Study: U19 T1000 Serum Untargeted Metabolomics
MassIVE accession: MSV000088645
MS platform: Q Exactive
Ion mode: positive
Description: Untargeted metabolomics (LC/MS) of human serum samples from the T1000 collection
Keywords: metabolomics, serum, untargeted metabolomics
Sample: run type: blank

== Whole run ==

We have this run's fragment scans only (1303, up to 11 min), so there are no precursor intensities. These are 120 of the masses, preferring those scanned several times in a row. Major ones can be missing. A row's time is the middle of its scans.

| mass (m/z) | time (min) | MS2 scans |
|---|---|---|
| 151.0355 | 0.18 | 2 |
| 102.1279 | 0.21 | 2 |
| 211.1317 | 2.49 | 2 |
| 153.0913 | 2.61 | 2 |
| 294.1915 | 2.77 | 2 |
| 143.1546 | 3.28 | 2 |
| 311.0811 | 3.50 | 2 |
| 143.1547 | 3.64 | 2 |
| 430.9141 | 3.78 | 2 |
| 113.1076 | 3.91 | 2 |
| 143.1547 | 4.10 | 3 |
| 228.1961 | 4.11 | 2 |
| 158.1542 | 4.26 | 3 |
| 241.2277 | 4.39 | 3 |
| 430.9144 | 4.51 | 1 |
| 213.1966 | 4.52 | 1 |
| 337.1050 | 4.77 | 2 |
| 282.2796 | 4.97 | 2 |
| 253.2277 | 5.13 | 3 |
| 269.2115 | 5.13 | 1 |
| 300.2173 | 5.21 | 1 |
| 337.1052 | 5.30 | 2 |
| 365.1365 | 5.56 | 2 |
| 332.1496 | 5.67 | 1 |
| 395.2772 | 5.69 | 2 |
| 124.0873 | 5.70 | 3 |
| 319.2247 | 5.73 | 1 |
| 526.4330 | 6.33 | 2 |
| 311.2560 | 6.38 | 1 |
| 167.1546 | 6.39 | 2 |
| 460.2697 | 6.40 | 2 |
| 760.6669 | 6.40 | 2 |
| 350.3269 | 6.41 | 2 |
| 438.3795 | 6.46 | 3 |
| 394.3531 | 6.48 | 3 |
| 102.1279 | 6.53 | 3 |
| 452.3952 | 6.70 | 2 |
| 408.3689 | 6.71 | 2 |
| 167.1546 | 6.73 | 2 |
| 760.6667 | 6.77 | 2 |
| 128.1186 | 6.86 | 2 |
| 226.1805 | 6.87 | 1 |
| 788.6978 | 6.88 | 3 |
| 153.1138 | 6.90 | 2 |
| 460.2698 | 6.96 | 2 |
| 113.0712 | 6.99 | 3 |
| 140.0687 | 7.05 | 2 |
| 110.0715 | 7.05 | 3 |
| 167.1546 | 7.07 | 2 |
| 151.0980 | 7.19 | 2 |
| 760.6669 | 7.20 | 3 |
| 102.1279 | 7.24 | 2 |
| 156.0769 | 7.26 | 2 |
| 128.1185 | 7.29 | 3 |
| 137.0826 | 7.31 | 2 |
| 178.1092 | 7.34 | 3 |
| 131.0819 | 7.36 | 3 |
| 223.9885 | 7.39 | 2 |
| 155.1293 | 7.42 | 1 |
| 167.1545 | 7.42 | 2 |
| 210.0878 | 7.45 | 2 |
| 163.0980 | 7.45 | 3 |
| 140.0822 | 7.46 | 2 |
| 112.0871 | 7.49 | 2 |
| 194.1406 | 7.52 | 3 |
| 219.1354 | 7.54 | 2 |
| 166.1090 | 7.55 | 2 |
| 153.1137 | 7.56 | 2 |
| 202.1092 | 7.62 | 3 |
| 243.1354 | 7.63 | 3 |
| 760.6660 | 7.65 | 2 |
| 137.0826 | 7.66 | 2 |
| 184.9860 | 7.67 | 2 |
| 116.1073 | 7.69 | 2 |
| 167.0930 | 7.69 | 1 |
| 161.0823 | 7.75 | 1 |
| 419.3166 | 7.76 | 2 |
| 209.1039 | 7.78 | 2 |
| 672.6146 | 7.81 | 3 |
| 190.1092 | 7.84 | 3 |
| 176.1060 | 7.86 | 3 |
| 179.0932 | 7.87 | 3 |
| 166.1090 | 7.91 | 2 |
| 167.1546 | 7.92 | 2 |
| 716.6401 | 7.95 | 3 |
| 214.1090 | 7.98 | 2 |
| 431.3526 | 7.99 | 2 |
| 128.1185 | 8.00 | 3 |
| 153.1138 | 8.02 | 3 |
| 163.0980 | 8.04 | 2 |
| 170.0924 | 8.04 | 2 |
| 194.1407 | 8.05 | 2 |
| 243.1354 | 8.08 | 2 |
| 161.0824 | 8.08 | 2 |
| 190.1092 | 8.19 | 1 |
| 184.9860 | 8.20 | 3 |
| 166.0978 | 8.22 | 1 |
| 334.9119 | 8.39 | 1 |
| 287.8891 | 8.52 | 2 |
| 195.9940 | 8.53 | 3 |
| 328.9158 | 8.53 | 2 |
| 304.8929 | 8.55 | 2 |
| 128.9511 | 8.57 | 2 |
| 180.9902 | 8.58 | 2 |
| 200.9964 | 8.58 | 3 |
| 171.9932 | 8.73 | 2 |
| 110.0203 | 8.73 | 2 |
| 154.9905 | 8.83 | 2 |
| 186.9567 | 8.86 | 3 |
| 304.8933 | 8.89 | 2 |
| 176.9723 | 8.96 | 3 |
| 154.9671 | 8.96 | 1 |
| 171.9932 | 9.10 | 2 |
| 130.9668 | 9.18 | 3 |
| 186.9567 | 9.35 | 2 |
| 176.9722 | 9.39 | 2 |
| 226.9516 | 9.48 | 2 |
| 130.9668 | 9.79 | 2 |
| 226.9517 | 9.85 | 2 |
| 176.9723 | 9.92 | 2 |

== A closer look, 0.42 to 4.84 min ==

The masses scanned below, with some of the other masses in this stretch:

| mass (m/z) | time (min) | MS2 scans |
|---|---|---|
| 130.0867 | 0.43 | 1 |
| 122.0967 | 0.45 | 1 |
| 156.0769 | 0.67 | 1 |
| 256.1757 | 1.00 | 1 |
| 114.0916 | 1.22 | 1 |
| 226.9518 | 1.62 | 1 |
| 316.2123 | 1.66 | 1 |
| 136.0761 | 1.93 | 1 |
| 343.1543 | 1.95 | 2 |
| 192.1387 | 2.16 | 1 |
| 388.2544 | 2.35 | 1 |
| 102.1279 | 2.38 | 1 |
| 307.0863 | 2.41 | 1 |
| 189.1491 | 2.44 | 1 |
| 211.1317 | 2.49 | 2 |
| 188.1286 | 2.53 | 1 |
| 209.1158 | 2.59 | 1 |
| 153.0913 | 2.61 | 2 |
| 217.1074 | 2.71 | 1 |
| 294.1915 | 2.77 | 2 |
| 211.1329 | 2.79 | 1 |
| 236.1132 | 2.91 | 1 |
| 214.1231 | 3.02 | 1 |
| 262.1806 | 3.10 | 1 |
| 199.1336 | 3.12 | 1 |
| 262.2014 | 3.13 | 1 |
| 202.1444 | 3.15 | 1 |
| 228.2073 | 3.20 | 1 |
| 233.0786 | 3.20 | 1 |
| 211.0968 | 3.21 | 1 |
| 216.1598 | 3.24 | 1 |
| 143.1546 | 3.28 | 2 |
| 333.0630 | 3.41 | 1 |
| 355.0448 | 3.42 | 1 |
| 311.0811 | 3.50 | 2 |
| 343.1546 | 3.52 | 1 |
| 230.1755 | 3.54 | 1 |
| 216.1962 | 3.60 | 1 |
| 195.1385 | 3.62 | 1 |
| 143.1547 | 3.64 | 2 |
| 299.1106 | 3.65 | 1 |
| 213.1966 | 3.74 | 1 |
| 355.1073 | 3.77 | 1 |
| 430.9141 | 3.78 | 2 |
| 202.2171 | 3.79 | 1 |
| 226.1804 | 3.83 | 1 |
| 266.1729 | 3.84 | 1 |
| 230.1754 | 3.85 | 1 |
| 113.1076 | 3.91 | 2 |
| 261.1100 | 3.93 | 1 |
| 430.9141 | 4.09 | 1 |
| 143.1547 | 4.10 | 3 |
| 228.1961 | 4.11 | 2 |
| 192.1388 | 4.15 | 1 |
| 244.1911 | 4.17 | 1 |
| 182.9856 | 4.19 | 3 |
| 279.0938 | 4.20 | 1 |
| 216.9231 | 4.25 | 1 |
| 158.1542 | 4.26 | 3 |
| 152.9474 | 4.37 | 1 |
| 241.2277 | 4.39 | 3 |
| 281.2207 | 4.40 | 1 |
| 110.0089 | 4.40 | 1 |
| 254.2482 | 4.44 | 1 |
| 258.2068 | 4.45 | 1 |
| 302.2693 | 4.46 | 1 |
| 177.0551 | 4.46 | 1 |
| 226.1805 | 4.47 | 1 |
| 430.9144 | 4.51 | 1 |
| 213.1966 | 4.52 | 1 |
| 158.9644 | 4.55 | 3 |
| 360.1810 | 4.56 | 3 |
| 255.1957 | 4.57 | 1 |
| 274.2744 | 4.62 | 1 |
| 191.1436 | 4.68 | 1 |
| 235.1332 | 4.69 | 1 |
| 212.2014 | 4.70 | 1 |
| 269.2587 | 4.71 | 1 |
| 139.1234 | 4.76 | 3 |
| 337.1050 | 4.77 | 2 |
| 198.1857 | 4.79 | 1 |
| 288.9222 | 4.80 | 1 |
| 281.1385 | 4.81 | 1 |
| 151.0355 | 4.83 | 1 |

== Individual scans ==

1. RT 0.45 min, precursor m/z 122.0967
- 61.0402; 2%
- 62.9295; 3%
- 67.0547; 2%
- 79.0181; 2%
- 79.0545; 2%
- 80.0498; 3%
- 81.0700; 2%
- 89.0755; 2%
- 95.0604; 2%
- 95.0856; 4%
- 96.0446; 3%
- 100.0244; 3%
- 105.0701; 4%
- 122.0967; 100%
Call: The ion is C8H12N+. (p = 0.99).
Assigned peaks: 67.0547 C5H7+ | 79.0545 C6H7+ | 80.0498 C5H6N+ | 81.0700 C6H9+ | 95.0856 C7H11+ | 105.0701 C8H9+ | 122.0967 precursor

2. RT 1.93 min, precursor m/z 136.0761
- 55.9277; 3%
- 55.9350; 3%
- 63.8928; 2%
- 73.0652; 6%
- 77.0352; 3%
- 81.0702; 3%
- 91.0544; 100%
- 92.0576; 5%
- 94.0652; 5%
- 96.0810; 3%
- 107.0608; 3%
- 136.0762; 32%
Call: The ion is C8H10NO+. (p = 0.99). Class: Benzene and substituted derivatives.
Assigned peaks: 91.0544 C7H7+ | 94.0652 C6H8N+ | 136.0762 precursor

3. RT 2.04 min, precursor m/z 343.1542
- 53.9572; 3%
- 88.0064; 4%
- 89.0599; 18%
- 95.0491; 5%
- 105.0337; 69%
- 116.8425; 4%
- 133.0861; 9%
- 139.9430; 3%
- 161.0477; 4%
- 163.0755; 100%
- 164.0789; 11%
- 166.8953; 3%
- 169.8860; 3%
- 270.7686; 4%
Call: The ion is C20H23O5+. (p = 1.00). Class: Benzene and substituted derivatives.
Assigned peaks: 95.0491 C6H7O+ | 105.0337 C7H5O+ | 163.0755 C10H11O2+

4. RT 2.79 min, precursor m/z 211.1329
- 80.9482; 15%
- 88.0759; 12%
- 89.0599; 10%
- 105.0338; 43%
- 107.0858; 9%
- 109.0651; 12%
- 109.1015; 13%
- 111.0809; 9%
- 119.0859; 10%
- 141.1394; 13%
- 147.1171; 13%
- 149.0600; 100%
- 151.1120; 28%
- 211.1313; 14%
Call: Ion C12H19O3+, likely [M+H]+ of C12H18O3; structure open. (p = 0.91).
Assigned peaks: 105.0338 C7H5O+ | 107.0858 C8H11+ | 109.0651 C7H9O+ | 109.1015 C8H13+ | 111.0809 C7H11O+ | 119.0859 C9H11+ | 147.1171 C11H15+ | 149.0600 C9H9O2+ | 151.1120 C10H15O+ | 211.1313 precursor

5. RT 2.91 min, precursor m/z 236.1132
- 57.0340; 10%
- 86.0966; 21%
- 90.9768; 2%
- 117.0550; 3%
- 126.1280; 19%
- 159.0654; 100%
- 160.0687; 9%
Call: The ion is C9H18NO6+. (p = 1.00).
Assigned peaks: 57.0340 C3H5O+ | 159.0654 C7H11O4+

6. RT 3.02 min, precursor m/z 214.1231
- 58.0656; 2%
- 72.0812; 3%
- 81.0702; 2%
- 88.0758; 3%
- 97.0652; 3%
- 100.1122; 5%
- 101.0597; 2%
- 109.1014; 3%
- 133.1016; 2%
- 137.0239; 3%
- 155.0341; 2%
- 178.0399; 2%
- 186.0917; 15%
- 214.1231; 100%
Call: The ion is C14H16NO+. (p = 0.96).
Assigned peaks: 58.0656 C3H8N+ | 72.0812 C4H10N+ | 81.0702 C6H9+ | 88.0758 C4H10NO+ | 97.0652 C6H9O+ | 109.1014 C8H13+ | 133.1016 C10H13+ | 186.0917 C12H12NO+ | 214.1231 precursor
Structure candidates for C14H15NO [M+H]+, most likely first: 7-methyl-2,3,4,10-tetrahydro-1H-acridin-9-one, Cc1ccc2[nH]c3c(c(=O)c2c1)CCCC3: 17% | 5-methyl-2,3,4,10-tetrahydro-1H-acridin-9-one, Cc1cccc2c(=O)c3c([nH]c12)CCCC3: 6% | 10-methyl-1,2,3,4-tetrahydroacridin-9-one, Cn1c2c(c(=O)c3ccccc31)CCCC2: 5% | other: 72%

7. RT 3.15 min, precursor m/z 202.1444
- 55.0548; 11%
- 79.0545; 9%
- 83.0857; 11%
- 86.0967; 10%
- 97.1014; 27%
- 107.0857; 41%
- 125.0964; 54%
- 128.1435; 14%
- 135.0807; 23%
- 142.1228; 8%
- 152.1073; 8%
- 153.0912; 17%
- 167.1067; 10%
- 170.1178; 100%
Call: Ion C10H20NO3+, likely [M+H]+ of C10H19NO3; structure open. (p = 0.96). Class: Fatty Acyls.
Assigned peaks: 55.0548 C4H7+ | 79.0545 C6H7+ | 83.0857 C6H11+ | 86.0967 C5H12N+ | 97.1014 C7H13+ | 107.0857 C8H11+ | 125.0964 C8H13O+ | 128.1435 C8H18N+ | 135.0807 C9H11O+ | 142.1228 C8H16NO+ | 152.1073 C9H14NO+ | 153.0912 C9H13O2+ | 167.1067 C10H15O2+ | 170.1178 C9H16NO2+
Structure candidates for C10H19NO3 [M+H]+, most likely first: methyl 9-amino-9-oxononanoate, COC(=O)CCCCCCCC(N)=O: 42% | 10-amino-10-oxodecanoic acid, NC(=O)CCCCCCCCC(=O)O: 3% | 8-amino-3,6-dimethyl-8-oxooctanoic acid, CC(CCC(C)CC(=O)O)CC(N)=O: 3% | other: 52%

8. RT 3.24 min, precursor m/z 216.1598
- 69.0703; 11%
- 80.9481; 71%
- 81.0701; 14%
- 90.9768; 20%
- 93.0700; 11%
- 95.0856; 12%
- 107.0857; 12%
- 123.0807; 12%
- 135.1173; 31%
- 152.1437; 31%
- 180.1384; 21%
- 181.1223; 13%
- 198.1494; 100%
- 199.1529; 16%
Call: The ion is C11H22NO3+. (p = 1.00).
Assigned peaks: 69.0703 C5H9+ | 81.0701 C6H9+ | 93.0700 C7H9+ | 95.0856 C7H11+ | 107.0857 C8H11+ | 123.0807 C8H11O+ | 135.1173 C10H15+ | 152.1437 C10H18N+ | 180.1384 C11H18NO+ | 181.1223 C11H17O2+ | 198.1494 C11H20NO2+

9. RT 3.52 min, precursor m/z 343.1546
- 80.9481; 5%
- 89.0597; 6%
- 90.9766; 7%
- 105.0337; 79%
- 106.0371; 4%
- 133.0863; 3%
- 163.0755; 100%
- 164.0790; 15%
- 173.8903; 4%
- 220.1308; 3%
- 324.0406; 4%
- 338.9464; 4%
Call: The ion is C20H23O5+. (p = 1.00). Class: Benzene and substituted derivatives.
Assigned peaks: 105.0337 C7H5O+ | 163.0755 C10H11O2+

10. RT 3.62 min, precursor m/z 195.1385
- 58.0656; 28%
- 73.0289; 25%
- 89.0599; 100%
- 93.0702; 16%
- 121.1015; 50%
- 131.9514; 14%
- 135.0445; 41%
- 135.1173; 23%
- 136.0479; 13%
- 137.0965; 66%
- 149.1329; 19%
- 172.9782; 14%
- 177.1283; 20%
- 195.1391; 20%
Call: The ion is C12H19O2+. (p = 1.00).
Assigned peaks: 73.0289 C3H5O2+ | 93.0702 C7H9+ | 121.1015 C9H13+ | 135.1173 C10H15+ | 137.0965 C9H13O+ | 149.1329 C11H17+ | 177.1283 C12H17O+ | 195.1391 precursor

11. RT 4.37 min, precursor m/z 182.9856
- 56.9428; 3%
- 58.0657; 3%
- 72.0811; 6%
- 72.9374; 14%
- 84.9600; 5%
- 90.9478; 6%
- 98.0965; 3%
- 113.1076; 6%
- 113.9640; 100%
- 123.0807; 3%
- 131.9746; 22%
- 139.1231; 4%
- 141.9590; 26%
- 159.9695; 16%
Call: Reads as inorganic or metal-containing ion. (p = 0.80)

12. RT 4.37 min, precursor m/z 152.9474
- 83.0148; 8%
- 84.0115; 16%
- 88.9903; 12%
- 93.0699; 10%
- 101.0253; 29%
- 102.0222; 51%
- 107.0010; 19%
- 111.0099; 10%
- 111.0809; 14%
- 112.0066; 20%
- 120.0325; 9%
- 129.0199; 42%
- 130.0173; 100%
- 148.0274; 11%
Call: Unassigned.

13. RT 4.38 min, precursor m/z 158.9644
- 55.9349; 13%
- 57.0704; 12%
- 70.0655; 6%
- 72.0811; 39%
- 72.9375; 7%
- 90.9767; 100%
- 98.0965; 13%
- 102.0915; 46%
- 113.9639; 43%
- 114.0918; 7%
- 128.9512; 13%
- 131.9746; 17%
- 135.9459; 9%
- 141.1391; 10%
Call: Reads as salt cluster ion. (p = 0.80)

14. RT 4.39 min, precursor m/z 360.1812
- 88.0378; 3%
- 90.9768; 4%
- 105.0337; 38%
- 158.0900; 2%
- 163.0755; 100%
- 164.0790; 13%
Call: [M+NH4]+ of C20H22O5; best candidate, uncertain: Di(propylene glycol) dibenzoate, CC(COCC(C)OC(=O)c1ccccc1)OC(=O)c1ccccc1. (p = 0.55). Class: Benzene and substituted derivatives.
Assigned peaks: 105.0337 C7H5O+ | 163.0755 C10H11O2+
Structure candidates for C20H22O5 [M+NH4]+, most likely first: Di(propylene glycol) dibenzoate, CC(COCC(C)OC(=O)c1ccccc1)OC(=O)c1ccccc1: 55% | 2-(2-benzoyloxypropoxy)propyl benzoate, CC(COC(=O)c1ccccc1)OCC(C)OC(=O)c1ccccc1: 14% | 2-(1-benzoyloxypropan-2-yloxy)propyl benzoate, CC(COC(=O)c1ccccc1)OC(C)COC(=O)c1ccccc1: 6% | 3-(3-benzoyloxypropoxy)propyl benzoate, O=C(OCCCOCCCOC(=O)c1ccccc1)c1ccccc1: 4% | other: 21%

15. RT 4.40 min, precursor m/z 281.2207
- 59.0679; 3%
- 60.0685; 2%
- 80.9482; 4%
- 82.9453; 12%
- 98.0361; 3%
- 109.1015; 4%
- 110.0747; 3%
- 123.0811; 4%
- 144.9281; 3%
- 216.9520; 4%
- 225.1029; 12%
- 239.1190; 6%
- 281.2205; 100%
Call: The ion is C14H30N2NaO2+. This ion alone may not settle the call.

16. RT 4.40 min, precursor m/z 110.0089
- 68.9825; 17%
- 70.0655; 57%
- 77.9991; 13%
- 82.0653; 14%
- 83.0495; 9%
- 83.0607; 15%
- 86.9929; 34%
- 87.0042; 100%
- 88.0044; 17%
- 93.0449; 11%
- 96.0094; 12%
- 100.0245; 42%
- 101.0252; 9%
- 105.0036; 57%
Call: Reads as magnesium adduct ion (MgC3H4NO2+). (p = 0.78)

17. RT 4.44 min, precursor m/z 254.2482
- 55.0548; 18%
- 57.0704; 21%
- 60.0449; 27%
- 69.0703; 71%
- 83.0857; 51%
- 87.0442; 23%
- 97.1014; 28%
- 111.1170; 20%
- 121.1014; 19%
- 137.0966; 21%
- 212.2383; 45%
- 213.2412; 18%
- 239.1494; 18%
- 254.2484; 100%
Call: Ion C16H32NO+, likely [M+H]+ of C16H31NO; structure open. (p = 0.87).
Assigned peaks: 55.0548 C4H7+ | 57.0704 C4H9+ | 60.0449 C2H6NO+ | 69.0703 C5H9+ | 83.0857 C6H11+ | 97.1014 C7H13+ | 111.1170 C8H15+ | 121.1014 C9H13+ | 137.0966 C9H13O+ | 212.2383 C14H30N+ | 254.2484 precursor
Structure candidates for C16H31NO [M+H]+, most likely first: N-[(E)-tetradec-2-enyl]acetamide, CCCCCCCCCCCC=CCNC(C)=O: 22% | other: 78%

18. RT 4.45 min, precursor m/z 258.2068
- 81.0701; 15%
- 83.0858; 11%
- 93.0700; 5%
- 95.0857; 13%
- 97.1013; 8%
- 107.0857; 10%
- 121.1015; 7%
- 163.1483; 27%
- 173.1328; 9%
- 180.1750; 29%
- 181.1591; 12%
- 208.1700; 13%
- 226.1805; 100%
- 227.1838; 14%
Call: The ion is C14H28NO3+. (p = 1.00). Class: Fatty Acyls.
Assigned peaks: 81.0701 C6H9+ | 83.0858 C6H11+ | 93.0700 C7H9+ | 95.0857 C7H11+ | 97.1013 C7H13+ | 107.0857 C8H11+ | 121.1015 C9H13+ | 163.1483 C12H19+ | 173.1328 C13H17+ | 180.1750 C12H22N+ | 181.1591 C12H21O+ | 208.1700 C13H22NO+ | 226.1805 C13H24NO2+

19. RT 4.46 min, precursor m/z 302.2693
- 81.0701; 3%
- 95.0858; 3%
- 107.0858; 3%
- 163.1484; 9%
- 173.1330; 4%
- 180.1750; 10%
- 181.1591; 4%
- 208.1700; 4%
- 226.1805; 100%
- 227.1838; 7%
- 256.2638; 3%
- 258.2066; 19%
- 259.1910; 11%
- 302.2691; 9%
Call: The ion is C17H36NO3+. This scan alone may not settle the call. Some main peaks are unassigned, so the spectrum may be mixed.

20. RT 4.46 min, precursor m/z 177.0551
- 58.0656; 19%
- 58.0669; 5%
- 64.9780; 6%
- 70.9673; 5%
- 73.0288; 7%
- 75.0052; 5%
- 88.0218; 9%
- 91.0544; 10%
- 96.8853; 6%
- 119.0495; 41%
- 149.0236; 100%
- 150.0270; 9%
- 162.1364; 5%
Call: The ion is C10H9O3+. Possibly formed in the source. (p = 0.96).
Assigned peaks: 73.0288 C3H5O2+ | 91.0544 C7H7+ | 119.0495 C8H7O+ | 149.0236 C8H5O3+

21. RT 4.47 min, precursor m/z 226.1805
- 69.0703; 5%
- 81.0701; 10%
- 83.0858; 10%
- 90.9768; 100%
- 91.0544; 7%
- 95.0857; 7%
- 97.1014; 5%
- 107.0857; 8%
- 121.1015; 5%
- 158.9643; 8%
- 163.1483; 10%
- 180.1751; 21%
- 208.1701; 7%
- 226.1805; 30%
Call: Best ion formula, uncertain: C13H24NO2+. Some main peaks are unassigned, so the spectrum may be mixed.

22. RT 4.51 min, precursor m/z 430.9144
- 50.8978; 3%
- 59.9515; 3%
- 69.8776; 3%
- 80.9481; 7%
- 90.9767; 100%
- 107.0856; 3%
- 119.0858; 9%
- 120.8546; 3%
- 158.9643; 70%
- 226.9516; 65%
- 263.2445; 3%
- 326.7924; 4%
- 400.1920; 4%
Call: Reads as salt cluster ion. (p = 0.84)

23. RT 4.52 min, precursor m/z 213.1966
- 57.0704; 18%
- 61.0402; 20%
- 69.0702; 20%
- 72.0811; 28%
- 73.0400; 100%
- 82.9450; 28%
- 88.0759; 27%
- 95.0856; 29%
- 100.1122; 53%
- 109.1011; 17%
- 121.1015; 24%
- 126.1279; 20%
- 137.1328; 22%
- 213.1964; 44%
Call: Ion C12H25N2O+, likely [M+H]+ of C12H24N2O; structure open. This scan alone may not settle the call. (p = 0.88).
Assigned peaks: 57.0704 C4H9+ | 69.0702 C5H9+ | 72.0811 C4H10N+ | 73.0400 C2H5N2O+ | 88.0759 C4H10NO+ | 95.0856 C7H11+ | 100.1122 C6H14N+ | 109.1011 C8H13+ | 121.1015 C9H13+ | 126.1279 C8H16N+ | 137.1328 C10H17+ | 213.1964 precursor
Structure candidates for C12H24N2O [M+H]+, most likely first: C=CCCCCCCCCCNC(N)=O (in silico): 10% | other: 90%

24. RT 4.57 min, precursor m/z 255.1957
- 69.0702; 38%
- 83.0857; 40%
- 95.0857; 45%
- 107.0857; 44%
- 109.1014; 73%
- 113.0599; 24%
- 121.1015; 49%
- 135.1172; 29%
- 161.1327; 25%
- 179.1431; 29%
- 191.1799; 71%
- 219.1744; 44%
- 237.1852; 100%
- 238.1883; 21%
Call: Ion C15H27O3+, likely [M+H]+ of C15H26O3; structure open. (p = 0.86).
Assigned peaks: 69.0702 C5H9+ | 83.0857 C6H11+ | 95.0857 C7H11+ | 107.0857 C8H11+ | 109.1014 C8H13+ | 113.0599 C6H9O2+ | 121.1015 C9H13+ | 135.1172 C10H15+ | 161.1327 C12H17+ | 179.1431 C12H19O+ | 191.1799 C14H23+ | 219.1744 C15H23O+ | 237.1852 C15H25O2+

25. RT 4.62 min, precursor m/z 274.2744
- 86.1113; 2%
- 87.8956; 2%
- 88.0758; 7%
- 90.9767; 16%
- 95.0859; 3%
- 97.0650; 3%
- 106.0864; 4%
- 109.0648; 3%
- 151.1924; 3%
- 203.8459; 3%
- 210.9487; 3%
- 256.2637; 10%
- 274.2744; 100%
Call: The ion is C16H36NO2+.

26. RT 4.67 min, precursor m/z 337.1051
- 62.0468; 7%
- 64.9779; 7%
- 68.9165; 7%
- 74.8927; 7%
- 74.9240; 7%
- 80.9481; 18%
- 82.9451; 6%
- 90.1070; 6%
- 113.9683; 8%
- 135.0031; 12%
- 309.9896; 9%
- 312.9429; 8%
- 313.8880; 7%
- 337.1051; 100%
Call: The ion is C18H18NaO5+. This ion alone may not settle the call.

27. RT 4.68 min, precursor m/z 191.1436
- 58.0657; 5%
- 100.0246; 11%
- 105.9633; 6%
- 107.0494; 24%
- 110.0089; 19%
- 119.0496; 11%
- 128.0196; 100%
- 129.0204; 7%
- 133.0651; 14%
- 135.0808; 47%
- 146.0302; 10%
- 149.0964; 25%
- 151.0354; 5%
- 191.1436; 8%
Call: Best ion formula, uncertain: C13H19O+. The call may need more than this one scan. Some main peaks are unassigned, so the spectrum may be mixed.

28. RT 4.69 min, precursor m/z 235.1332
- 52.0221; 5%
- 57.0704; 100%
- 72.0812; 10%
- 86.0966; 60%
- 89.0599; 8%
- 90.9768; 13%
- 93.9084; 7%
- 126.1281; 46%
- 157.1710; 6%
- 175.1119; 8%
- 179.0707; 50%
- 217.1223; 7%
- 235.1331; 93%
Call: Mass differences fit C4H8 to 179.0707. By mass alone: 126.1281 C8H16N+, 89.0599 C4H9O2+, 86.0966 C5H12N+, 72.0812 C4H10N+, 57.0704 C4H9+.

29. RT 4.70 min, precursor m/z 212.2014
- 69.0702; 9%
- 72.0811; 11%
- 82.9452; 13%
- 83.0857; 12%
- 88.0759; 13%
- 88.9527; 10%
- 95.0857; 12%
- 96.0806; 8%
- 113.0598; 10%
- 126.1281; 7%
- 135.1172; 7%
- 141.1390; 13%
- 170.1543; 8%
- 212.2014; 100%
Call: Best ion formula, uncertain: C13H26NO+. (p = 0.56).
Assigned peaks: 69.0702 C5H9+ | 72.0811 C4H10N+ | 83.0857 C6H11+ | 88.0759 C4H10NO+ | 95.0857 C7H11+ | 96.0806 C6H10N+ | 126.1281 C8H16N+ | 135.1172 C10H15+ | 170.1543 C10H20NO+ | 212.2014 precursor

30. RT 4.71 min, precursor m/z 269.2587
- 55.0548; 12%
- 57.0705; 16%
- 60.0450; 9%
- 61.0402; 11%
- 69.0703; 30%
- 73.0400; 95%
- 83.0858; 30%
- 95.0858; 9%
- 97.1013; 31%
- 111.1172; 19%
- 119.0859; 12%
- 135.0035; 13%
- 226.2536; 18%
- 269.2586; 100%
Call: Ion C16H33N2O+, likely [M+H]+ of C16H32N2O; structure open. (p = 0.78).
Assigned peaks: 55.0548 C4H7+ | 57.0705 C4H9+ | 60.0450 C2H6NO+ | 69.0703 C5H9+ | 73.0400 C2H5N2O+ | 83.0858 C6H11+ | 95.0858 C7H11+ | 97.1013 C7H13+ | 111.1172 C8H15+ | 119.0859 C9H11+ | 226.2536 C15H32N+ | 269.2586 precursor

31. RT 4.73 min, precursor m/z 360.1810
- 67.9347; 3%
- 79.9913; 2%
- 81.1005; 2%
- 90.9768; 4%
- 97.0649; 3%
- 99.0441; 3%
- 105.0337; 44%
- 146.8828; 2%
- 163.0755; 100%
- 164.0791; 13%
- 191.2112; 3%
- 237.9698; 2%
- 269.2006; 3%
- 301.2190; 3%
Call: The ion is C20H26NO5+. This ion alone may not settle the call. (p = 0.97).
Assigned peaks: 105.0337 C7H5O+ | 163.0755 C10H11O2+

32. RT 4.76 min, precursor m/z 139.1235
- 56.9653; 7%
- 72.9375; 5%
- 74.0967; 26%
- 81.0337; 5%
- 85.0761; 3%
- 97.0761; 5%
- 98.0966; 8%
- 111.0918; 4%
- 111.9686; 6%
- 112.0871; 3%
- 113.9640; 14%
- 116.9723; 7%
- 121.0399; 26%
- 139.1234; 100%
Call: Best ion formula, uncertain: C8H15N2+. Possibly formed in the source.

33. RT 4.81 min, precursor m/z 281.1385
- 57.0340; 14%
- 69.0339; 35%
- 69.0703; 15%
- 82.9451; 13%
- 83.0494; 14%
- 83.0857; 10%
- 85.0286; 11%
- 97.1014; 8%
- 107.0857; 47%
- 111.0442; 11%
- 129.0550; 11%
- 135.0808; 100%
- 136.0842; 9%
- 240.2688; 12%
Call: The ion is C15H21O5+. (p = 1.00).
Assigned peaks: 57.0340 C3H5O+ | 69.0339 C4H5O+ | 69.0703 C5H9+ | 83.0494 C5H7O+ | 83.0857 C6H11+ | 85.0286 C4H5O2+ | 97.1014 C7H13+ | 107.0857 C8H11+ | 111.0442 C6H7O2+ | 129.0550 C6H9O3+ | 135.0808 C9H11O+
Structure candidates for C15H22O6 [M+H-H2O]+, most likely first: Cc1ccc(C2OC(CO)C(O)C(C(O)CO)O2)cc1C: 27% | Cc1ccc(C2OCC(O)C(C(O)C(O)CO)O2)cc1C: 9% | Cc1ccc(C2OCC(O)C(C(O)C(O)CO)O2)c(C)c1: 7% | other: 57%

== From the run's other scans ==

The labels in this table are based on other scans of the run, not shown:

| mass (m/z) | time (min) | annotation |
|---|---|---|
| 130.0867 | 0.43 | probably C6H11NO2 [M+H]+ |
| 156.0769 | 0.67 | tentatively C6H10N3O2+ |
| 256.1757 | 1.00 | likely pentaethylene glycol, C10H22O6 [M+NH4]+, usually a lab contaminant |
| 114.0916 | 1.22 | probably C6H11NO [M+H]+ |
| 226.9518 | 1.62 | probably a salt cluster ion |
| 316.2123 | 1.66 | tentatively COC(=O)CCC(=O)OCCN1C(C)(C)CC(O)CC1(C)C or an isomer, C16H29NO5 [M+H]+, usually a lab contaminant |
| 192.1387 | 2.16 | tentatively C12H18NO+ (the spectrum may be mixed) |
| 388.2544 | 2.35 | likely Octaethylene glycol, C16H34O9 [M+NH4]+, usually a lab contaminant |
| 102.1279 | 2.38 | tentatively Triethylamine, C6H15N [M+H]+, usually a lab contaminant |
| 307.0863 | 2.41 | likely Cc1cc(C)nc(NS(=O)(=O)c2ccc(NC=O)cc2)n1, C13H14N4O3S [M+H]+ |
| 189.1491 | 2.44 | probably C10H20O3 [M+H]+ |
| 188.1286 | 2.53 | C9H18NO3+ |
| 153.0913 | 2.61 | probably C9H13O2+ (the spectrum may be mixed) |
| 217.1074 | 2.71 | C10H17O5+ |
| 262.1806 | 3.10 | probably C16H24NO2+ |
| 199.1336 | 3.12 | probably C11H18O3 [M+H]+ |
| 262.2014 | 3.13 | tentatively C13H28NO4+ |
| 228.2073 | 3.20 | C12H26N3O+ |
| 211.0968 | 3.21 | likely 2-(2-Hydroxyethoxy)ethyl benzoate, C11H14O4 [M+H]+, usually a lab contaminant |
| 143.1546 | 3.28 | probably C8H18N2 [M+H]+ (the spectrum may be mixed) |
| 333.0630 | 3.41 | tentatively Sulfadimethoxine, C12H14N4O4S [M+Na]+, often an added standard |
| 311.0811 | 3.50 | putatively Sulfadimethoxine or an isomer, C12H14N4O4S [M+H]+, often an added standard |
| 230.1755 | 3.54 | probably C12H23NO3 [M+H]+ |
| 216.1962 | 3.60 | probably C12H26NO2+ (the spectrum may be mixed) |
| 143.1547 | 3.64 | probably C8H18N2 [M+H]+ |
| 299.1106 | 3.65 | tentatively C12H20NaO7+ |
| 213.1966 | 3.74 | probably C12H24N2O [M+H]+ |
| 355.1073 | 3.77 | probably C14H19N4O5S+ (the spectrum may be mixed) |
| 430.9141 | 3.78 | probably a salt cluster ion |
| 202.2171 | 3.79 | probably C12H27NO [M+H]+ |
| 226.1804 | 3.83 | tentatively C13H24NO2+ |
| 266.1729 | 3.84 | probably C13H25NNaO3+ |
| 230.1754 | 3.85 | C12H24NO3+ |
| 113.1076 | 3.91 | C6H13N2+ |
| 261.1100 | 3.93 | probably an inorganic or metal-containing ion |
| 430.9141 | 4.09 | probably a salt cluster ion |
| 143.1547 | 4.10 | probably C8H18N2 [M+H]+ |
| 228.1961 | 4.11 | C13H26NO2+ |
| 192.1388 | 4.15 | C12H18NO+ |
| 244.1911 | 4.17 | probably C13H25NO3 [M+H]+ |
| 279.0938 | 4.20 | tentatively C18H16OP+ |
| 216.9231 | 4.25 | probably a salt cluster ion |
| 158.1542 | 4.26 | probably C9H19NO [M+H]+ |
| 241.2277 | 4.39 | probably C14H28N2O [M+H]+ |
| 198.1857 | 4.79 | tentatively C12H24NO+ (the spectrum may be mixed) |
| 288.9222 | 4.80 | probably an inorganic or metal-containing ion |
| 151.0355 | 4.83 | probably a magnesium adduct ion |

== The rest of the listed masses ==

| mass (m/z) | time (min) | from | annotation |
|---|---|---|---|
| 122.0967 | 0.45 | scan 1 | C8H12N+ |
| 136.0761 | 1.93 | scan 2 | C8H10NO+ |
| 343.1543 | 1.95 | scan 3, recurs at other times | C20H23O5+ (perhaps background, or a peak's tail) |
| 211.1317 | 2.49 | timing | probably [M+Na]+ of the molecule that gives 189.1491 (C10H20O3) |
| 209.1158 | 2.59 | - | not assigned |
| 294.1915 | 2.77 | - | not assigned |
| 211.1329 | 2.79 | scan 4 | probably C12H18O3 [M+H]+ |
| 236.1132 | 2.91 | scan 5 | C9H18NO6+ |
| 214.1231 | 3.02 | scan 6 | C14H16NO+ |
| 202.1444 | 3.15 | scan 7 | probably C10H19NO3 [M+H]+ |
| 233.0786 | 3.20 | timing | probably [M+Na]+ of the molecule that gives 211.0968 (likely 2-(2-Hydroxyethoxy)ethyl benzoate), usually a lab contaminant |
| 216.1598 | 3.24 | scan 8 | C11H22NO3+ |
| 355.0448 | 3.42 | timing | probably [M+2Na-H]+ of the molecule that gives 311.0811 (putatively Sulfadimethoxine or an isomer), often an added standard |
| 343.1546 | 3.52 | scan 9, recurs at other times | C20H23O5+ (perhaps background, or a peak's tail) |
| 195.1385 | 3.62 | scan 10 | C12H19O2+ |
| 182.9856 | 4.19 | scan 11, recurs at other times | probably an inorganic or metal-containing ion (perhaps background, or a peak's tail) |
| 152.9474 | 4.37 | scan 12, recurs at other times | not assigned (perhaps background, or a peak's tail) |
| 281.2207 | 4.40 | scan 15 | probably C14H30N2NaO2+ |
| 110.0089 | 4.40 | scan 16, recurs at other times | probably a magnesium adduct ion (perhaps background, or a peak's tail) |
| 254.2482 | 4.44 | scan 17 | probably C16H31NO [M+H]+ |
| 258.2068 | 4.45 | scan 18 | C14H28NO3+ |
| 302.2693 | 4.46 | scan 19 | probably C17H36NO3+ (the spectrum may be mixed) |
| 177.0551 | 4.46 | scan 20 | probably C10H9O3+ |
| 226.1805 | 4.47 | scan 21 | tentatively C13H24NO2+ (the spectrum may be mixed) |
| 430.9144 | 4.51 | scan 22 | probably a salt cluster ion |
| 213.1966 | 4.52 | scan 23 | probably C12H24N2O [M+H]+ |
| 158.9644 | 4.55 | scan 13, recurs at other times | probably a salt cluster ion (perhaps background, or a peak's tail) |
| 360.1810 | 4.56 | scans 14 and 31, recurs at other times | tentatively Di(propylene glycol) dibenzoate, C20H22O5 [M+NH4]+, usually a lab contaminant (perhaps background, or a peak's tail) |
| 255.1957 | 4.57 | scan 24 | probably C15H26O3 [M+H]+ |
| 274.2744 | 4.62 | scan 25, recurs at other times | probably C16H36NO2+ (perhaps background, or a peak's tail) |
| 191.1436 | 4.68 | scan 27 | tentatively C13H19O+ (the spectrum may be mixed) |
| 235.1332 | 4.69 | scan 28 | not assigned |
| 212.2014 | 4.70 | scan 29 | tentatively C13H26NO+ |
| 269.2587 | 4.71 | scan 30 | probably C16H32N2O [M+H]+ |
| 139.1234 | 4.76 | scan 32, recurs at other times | tentatively C8H15N2+ (perhaps background, or a peak's tail) |
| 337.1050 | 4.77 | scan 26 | probably C18H18NaO5+ |
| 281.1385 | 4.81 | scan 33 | C15H21O5+ |

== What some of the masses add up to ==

- At 2.44 min, 2 masses probably come from one molecule, C10H20O3: 189.1491 [M+H]+ and 211.1317 [M+Na]+.
- At 3.21 min, 2 masses probably come from one molecule, likely 2-(2-Hydroxyethoxy)ethyl benzoate (C11H14O4), usually a lab contaminant: 211.0968 [M+H]+ and 233.0786 [M+Na]+.
- At 3.50 min, 2 masses probably come from one molecule, putatively Sulfadimethoxine or an isomer (C12H14N4O4S), often an added standard: 311.0811 [M+H]+ and 355.0448 [M+2Na-H]+.